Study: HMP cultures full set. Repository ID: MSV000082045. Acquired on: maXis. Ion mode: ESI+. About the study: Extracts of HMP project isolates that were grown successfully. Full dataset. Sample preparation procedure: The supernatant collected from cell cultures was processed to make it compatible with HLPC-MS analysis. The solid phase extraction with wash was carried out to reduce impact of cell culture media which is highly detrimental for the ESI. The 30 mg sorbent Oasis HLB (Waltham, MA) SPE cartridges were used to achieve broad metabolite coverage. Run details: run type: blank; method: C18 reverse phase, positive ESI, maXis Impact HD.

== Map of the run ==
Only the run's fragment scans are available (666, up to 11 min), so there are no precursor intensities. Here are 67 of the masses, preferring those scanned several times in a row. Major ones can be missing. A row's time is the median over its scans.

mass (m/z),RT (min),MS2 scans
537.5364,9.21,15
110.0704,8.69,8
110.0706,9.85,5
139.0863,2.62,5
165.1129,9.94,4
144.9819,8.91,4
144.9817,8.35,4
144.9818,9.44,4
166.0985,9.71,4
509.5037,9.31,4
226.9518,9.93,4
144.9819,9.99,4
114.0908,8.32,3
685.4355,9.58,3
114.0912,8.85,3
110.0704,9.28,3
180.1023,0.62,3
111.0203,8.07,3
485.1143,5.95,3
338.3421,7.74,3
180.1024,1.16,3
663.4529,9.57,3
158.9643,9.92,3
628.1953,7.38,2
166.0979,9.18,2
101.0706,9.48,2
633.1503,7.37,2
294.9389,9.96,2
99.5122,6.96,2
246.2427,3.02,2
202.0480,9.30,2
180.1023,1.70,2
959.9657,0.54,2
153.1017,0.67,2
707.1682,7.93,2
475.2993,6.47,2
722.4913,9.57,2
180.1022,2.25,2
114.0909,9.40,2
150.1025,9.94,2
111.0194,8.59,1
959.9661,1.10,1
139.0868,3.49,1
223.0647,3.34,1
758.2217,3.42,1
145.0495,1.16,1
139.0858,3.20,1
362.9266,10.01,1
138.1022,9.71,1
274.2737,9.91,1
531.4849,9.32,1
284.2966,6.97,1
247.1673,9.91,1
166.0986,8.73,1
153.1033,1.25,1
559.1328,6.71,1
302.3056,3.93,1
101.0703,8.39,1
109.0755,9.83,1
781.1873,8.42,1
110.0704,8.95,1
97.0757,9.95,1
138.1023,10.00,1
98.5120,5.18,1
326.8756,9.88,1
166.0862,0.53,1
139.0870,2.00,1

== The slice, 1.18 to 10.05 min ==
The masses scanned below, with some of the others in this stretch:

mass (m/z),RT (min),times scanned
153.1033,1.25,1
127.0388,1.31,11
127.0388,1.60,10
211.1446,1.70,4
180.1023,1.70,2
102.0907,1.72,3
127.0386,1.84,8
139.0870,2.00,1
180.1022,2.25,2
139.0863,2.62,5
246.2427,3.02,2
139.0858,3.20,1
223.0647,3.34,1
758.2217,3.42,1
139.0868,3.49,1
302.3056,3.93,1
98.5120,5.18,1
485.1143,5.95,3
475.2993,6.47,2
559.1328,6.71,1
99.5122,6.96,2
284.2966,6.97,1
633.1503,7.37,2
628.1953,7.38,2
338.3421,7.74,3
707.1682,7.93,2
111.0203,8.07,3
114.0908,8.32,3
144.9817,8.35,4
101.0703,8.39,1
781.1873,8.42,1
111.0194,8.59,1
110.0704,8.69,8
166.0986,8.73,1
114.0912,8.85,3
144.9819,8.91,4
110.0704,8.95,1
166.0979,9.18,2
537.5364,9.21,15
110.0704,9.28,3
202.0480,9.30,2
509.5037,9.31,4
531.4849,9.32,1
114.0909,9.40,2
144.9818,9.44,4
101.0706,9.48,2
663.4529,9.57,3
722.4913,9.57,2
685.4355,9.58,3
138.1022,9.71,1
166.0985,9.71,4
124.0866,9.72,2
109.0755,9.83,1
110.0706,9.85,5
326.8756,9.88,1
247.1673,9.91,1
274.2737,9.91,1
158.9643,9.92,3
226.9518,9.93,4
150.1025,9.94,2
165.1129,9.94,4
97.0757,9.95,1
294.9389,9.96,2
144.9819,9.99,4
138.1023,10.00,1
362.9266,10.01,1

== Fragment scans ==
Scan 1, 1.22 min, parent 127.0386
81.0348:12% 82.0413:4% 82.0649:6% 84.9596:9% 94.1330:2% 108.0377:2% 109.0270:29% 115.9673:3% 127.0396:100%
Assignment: Ion formula C6H7O3+; adduct and structure open. (p = 0.92).
Assigned peaks:
  127.0396: C6H7O3+ (precursor)
  109.0270: C6H5O2+ (loss of H2O)

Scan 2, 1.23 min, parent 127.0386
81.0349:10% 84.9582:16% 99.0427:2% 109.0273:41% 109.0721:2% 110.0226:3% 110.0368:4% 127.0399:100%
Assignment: Ion formula C6H7O3+; adduct and structure open. (p = 1.00).
Assigned peaks:
  127.0399: C6H7O3+ (precursor)
  109.0273: C6H5O2+ (loss of H2O)
  99.0427: C5H7O2+ (loss of CO)

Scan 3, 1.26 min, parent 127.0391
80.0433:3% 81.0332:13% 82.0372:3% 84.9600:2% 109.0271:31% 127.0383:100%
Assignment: Ion formula C6H7O3+; adduct and structure open. (p = 1.00).
Assigned peaks:
  127.0383: C6H7O3+ (precursor)
  109.0271: C6H5O2+ (loss of H2O)
  81.0332: C5H5O+ (loss of CH2O2)

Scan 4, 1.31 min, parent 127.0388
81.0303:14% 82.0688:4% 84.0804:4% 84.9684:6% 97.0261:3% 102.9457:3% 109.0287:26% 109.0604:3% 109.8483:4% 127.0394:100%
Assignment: Neutral losses: H2O to 109.0287. Fragments with one fitting formula: 109.0287 C6H5O2+. No confident formula. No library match.

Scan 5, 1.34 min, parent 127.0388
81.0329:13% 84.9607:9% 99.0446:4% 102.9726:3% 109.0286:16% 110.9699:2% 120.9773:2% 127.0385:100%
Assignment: Ion formula C6H7O3+; adduct and structure open. (p = 1.00).
Assigned peaks:
  127.0385: C6H7O3+ (precursor)
  109.0286: C6H5O2+ (loss of H2O)
  99.0446: C5H7O2+ (loss of CO)
  81.0329: C5H5O+ (loss of CH2O2)

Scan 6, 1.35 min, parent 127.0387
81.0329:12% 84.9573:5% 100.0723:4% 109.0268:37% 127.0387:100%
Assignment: Ion formula C6H7O3+; adduct and structure open. (p = 1.00).
Assigned peaks:
  127.0387: C6H7O3+ (precursor)
  109.0268: C6H5O2+ (loss of H2O)
  81.0329: C5H5O+ (loss of CH2O2)

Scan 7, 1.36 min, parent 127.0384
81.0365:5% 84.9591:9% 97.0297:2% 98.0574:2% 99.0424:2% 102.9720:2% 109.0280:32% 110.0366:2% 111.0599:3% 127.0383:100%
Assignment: Ion formula C6H7O3+; adduct and structure open. This scan alone may not settle the call. (p = 0.98).
Assigned peaks:
  127.0383: C6H7O3+ (precursor)
  109.0280: C6H5O2+ (loss of H2O)

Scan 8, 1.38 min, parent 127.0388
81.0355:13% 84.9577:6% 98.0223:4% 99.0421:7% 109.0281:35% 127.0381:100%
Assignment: Ion formula C6H7O3+; adduct and structure open. This scan alone may not settle the call. (p = 0.97).
Assigned peaks:
  127.0381: C6H7O3+ (precursor)
  109.0281: C6H5O2+ (loss of H2O)

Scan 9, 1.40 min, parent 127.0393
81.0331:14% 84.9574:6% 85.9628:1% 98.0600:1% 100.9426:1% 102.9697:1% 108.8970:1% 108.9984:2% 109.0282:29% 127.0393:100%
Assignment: Ion formula C6H7O3+; adduct and structure open. (p = 1.00).
Assigned peaks:
  127.0393: C6H7O3+ (precursor)
  109.0282: C6H5O2+ (loss of H2O)
  81.0331: C5H5O+ (loss of CH2O2)

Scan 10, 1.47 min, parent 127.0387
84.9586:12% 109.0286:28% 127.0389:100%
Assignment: Ion formula C6H7O3+; adduct and structure open. (p = 0.92).
Assigned peaks:
  127.0389: C6H7O3+ (precursor)
  109.0286: C6H5O2+ (loss of H2O)

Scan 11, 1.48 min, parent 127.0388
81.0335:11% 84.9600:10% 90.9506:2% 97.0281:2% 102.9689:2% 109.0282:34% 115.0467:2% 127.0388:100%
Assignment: Ion formula C6H7O3+; adduct and structure open. (p = 1.00).
Assigned peaks:
  127.0388: C6H7O3+ (precursor)
  109.0282: C6H5O2+ (loss of H2O)
  97.0281: C5H5O2+ (loss of CH2O)
  81.0335: C5H5O+ (loss of CH2O2)

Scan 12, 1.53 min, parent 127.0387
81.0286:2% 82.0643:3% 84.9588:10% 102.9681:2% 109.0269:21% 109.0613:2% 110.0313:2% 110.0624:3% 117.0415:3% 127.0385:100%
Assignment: Ion formula C6H7O3+; adduct and structure open. This scan alone may not settle the call.

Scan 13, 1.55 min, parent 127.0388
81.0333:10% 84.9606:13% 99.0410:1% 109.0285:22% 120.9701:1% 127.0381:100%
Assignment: Ion formula C6H7O3+; adduct and structure open. (p = 1.00).
Assigned peaks:
  127.0381: C6H7O3+ (precursor)
  109.0285: C6H5O2+ (loss of H2O)
  81.0333: C5H5O+ (loss of CH2O2)

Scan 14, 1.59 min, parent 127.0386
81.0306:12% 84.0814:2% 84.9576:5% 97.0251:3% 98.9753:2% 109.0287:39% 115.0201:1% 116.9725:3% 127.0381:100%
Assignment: Ion formula C6H7O3+; adduct and structure open. This scan alone may not settle the call. (p = 0.96).
Assigned peaks:
  127.0381: C6H7O3+ (precursor)
  109.0287: C6H5O2+ (loss of H2O)

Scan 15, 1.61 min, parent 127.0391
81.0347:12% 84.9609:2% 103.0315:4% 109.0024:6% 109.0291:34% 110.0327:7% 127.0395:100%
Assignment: Ion formula C6H7O3+; adduct and structure open. This scan alone may not settle the call. (p = 0.98).
Assigned peaks:
  127.0395: C6H7O3+ (precursor)
  109.0291: C6H5O2+ (loss of H2O)

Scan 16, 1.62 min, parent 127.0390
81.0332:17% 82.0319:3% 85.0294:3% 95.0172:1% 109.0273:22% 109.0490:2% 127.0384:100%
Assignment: Ion formula C6H7O3+; adduct and structure open. (p = 1.00).
Assigned peaks:
  127.0384: C6H7O3+ (precursor)
  109.0273: C6H5O2+ (loss of H2O)
  81.0332: C5H5O+ (loss of CH2O2)

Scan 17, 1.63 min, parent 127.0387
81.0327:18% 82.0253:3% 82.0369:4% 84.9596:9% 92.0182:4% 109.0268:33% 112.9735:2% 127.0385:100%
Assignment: Ion formula C6H7O3+; adduct and structure open.

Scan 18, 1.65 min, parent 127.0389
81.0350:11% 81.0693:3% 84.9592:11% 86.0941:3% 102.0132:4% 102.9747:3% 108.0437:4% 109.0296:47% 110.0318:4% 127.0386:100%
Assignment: Ion formula probably C6H7O3+. This scan alone may not settle the call.

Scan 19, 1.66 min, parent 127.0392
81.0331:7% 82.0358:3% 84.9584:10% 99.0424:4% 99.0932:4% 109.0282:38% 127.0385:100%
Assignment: Ion formula C6H7O3+; adduct and structure open. This scan alone may not settle the call. (p = 0.94).
Assigned peaks:
  127.0385: C6H7O3+ (precursor)
  109.0282: C6H5O2+ (loss of H2O)
  81.0331: C5H5O+ (loss of CH2O2)

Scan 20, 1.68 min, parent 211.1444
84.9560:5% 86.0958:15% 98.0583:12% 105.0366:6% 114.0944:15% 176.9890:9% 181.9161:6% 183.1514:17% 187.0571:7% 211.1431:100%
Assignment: Ion formula C11H19N2O2+; adduct and structure open.

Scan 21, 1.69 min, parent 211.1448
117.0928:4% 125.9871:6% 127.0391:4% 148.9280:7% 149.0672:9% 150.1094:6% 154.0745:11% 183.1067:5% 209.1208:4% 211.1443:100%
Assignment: Ion formula C11H19N2O2+; adduct and structure open. This scan alone may not settle the call.

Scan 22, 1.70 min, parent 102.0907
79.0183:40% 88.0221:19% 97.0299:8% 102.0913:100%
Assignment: Ion formula probably C5H12NO+.

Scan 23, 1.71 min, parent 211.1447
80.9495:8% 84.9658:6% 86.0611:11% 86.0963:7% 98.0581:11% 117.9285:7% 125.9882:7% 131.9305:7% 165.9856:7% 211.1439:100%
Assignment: Ion formula C11H19N2O2+; adduct and structure open. This scan alone may not settle the call.

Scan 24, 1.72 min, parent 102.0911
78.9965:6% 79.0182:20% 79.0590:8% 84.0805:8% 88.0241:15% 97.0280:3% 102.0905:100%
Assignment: Ion formula probably C5H12NO+. Possibly formed in the source.

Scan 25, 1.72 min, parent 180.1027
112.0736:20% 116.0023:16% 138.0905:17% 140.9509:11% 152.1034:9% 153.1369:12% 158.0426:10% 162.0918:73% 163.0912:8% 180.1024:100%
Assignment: Likely formula C10H13NO2 ([M+H]+, ion C10H14NO2+).

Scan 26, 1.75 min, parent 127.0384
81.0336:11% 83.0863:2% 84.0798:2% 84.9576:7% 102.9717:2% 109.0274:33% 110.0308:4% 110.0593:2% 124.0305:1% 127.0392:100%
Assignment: Ion formula C6H7O3+; adduct and structure open. (p = 1.00).
Assigned peaks:
  127.0392: C6H7O3+ (precursor)
  109.0274: C6H5O2+ (loss of H2O)
  81.0336: C5H5O+ (loss of CH2O2)

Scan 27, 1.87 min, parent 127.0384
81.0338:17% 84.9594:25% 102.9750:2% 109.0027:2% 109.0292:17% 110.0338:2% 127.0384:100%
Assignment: Ion formula C6H7O3+; adduct and structure open. (p = 1.00).
Assigned peaks:
  127.0384: C6H7O3+ (precursor)
  109.0292: C6H5O2+ (loss of H2O)
  81.0338: C5H5O+ (loss of CH2O2)

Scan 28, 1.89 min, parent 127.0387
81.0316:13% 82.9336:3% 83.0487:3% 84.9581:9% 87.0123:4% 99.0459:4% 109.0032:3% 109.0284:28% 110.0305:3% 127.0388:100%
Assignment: Ion formula C6H7O3+; adduct and structure open. This scan alone may not settle the call.

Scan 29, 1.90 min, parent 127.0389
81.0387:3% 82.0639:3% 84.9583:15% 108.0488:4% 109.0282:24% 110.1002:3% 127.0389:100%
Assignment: Ion formula C6H7O3+; adduct and structure open. This scan alone may not settle the call.

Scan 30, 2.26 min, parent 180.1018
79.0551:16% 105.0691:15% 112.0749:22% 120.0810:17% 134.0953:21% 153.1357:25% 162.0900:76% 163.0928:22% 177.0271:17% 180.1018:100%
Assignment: Likely formula C10H13NO2 ([M+H]+, ion C10H14NO2+). (p = 0.96).
Assigned peaks:
  180.1018: C10H14NO2+ (precursor)
  162.0900: C10H12NO+ (loss of H2O)
  134.0953: C9H12N+ (loss of CH2O2)
  120.0810: C8H10N+ (loss of C2H4O2)
  112.0749: C6H10NO+ (loss of C4H4O)
  105.0691: C8H9+ (loss of C2H5NO2)
  79.0551: C6H7+ (loss of C4H7NO2)

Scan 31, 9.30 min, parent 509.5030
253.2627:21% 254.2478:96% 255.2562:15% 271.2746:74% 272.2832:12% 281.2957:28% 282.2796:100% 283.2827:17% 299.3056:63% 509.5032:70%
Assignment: Likely formula C32H64N2O2 ([M+H]+, ion C32H65N2O2+). (p = 0.94). Class: Fatty Acyls.
Possible structures for C32H64N2O2 [M+H]+ (probability):
  N-[2-(tetradecanoylamino)ethyl]hexadecanamide, CCCCCCCCCCCCCCCC(=O)NCCNC(=O)CCCCCCCCCCCCC: 50%
  not listed: 50%
Assigned peaks:
  509.5032: C32H65N2O2+ (precursor)
  299.3056: C18H39N2O+
  282.2796: C18H36NO+
  281.2957: C18H37N2+
  271.2746: C16H35N2O+
  254.2478: C16H32NO+
  253.2627: C16H33N2+

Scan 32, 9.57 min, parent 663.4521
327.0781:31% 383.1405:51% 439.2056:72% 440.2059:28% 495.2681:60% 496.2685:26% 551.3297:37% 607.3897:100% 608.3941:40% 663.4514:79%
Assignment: C42H63O4P, seen as [M+H]+. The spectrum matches Tris(2,4-di-tert-butylphenyl)phosphate, CC(C)(C)c1ccc(OP(=O)(Oc2ccc(C(C)(C)C)cc2C(C)(C)C)Oc2ccc(C(C)(C)C)cc2C(C)(C)C)c(C(C)(C)C)c1 (MSI level 2). Belongs to Organic acids and derivatives / Organic phosphoric acids and derivatives.
Assigned peaks:
  663.4514: C42H64O4P+ (precursor)
  607.3897: C38H56O4P+ (loss of C4H8)
  551.3297: C34H48O4P+ (loss of C8H16)
  495.2681: C30H40O4P+ (loss of C12H24)
  383.1405: C22H24O4P+

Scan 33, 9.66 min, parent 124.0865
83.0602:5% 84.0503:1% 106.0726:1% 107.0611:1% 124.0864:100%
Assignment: Ion formula C6H10N3+; adduct and structure open. (p = 1.00).
Assigned peaks:
  124.0864: C6H10N3+ (precursor)
  107.0611: C6H7N2+ (loss of NH3)
  83.0602: C4H7N2+ (loss of C2H3N)

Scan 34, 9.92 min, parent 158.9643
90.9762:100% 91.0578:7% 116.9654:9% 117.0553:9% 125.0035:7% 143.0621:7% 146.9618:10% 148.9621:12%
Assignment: Likely salt cluster ion. (p = 0.80)

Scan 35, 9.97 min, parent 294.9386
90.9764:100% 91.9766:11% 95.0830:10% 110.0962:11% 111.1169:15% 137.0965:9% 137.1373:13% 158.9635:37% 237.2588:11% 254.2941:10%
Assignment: No confident formula. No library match.

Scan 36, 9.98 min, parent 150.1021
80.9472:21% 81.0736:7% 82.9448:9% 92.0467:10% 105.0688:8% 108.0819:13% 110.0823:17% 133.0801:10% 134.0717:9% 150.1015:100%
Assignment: Ion formula C8H12N3+; adduct and structure open. This scan alone may not settle the call.

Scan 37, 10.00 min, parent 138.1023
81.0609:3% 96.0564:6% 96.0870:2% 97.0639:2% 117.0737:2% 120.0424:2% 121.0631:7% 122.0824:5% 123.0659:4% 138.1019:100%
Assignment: Likely formula C7H11N3 ([M+H]+, ion C7H12N3+).

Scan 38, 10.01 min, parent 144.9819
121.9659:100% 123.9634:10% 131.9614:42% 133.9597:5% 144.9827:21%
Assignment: Likely inorganic or metal-containing ion. (p = 0.80)

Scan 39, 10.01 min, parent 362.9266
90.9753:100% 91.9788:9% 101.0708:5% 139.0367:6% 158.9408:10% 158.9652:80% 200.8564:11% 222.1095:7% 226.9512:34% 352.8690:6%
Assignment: Likely salt cluster ion. (p = 0.97)

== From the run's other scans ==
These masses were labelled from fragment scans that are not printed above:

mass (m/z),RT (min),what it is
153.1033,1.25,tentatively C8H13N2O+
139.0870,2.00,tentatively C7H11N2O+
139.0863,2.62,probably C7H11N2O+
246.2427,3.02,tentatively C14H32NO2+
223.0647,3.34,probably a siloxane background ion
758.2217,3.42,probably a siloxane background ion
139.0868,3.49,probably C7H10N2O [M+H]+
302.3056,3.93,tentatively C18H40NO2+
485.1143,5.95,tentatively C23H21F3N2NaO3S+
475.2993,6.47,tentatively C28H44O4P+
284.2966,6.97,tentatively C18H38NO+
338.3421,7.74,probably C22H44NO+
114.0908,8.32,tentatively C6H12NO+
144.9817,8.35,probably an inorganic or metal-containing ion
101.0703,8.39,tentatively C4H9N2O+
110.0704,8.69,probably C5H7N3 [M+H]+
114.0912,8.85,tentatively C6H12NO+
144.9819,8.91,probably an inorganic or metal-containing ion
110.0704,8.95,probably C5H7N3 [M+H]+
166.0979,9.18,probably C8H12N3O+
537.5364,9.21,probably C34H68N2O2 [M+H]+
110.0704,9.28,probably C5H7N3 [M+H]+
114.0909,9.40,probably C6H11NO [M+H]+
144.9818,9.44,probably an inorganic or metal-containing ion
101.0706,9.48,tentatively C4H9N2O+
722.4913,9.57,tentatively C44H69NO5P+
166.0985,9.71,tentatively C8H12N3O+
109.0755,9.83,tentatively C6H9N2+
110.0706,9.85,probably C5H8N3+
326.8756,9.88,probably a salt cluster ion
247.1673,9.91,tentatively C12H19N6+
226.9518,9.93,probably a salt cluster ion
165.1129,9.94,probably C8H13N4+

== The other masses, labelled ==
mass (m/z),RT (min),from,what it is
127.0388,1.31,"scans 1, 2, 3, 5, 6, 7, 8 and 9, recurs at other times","C6H7O3+ (perhaps background, or a peak's tail)"
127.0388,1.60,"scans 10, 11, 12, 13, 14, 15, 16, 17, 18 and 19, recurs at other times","C6H7O3+ (perhaps background, or a peak's tail)"
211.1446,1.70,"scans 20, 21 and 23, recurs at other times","probably C11H19N2O2+ (perhaps background, or a peak's tail)"
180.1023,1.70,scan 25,probably C10H13NO2 [M+H]+
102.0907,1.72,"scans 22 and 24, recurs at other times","tentatively C5H12NO+ (perhaps background, or a peak's tail)"
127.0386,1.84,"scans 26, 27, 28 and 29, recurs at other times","C6H7O3+ (perhaps background, or a peak's tail)"
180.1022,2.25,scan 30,probably C10H13NO2 [M+H]+
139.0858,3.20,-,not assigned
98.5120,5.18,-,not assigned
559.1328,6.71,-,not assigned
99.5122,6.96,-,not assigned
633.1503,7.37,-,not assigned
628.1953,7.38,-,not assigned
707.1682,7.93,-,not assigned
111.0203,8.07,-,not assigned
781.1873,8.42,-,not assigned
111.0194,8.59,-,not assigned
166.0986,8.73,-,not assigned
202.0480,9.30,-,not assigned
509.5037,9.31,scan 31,probably C32H64N2O2 [M+H]+
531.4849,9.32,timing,probably [M+Na]+ of the molecule that gives 509.5037 (C32H64N2O2)
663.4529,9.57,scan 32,"putatively Tris(2,4-di-tert-butylphenyl)phosphate, C42H63O4P [M+H]+, usually a lab contaminant"
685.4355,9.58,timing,"probably [M+Na]+ of the molecule that gives 663.4529 (putatively Tris(2,4-di-tert-butylphenyl)phosphate), usually a lab contaminant"
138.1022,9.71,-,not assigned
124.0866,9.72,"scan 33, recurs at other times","C6H10N3+ (perhaps background, or a peak's tail)"
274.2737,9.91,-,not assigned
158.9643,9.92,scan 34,probably a salt cluster ion
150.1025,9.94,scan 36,probably C8H12N3+
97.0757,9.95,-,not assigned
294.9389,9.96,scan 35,not assigned
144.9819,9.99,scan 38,probably an inorganic or metal-containing ion
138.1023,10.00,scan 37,probably C7H11N3 [M+H]+
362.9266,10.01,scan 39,probably a salt cluster ion

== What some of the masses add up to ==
- At 9.31 min, 2 masses probably come from one molecule, C32H64N2O2: 509.5037 [M+H]+ and 531.4849 [M+Na]+.
- At 9.57 min, 2 masses probably come from one molecule, putatively Tris(2,4-di-tert-butylphenyl)phosphate (C42H63O4P), usually a lab contaminant: 663.4529 [M+H]+ and 685.4355 [M+Na]+.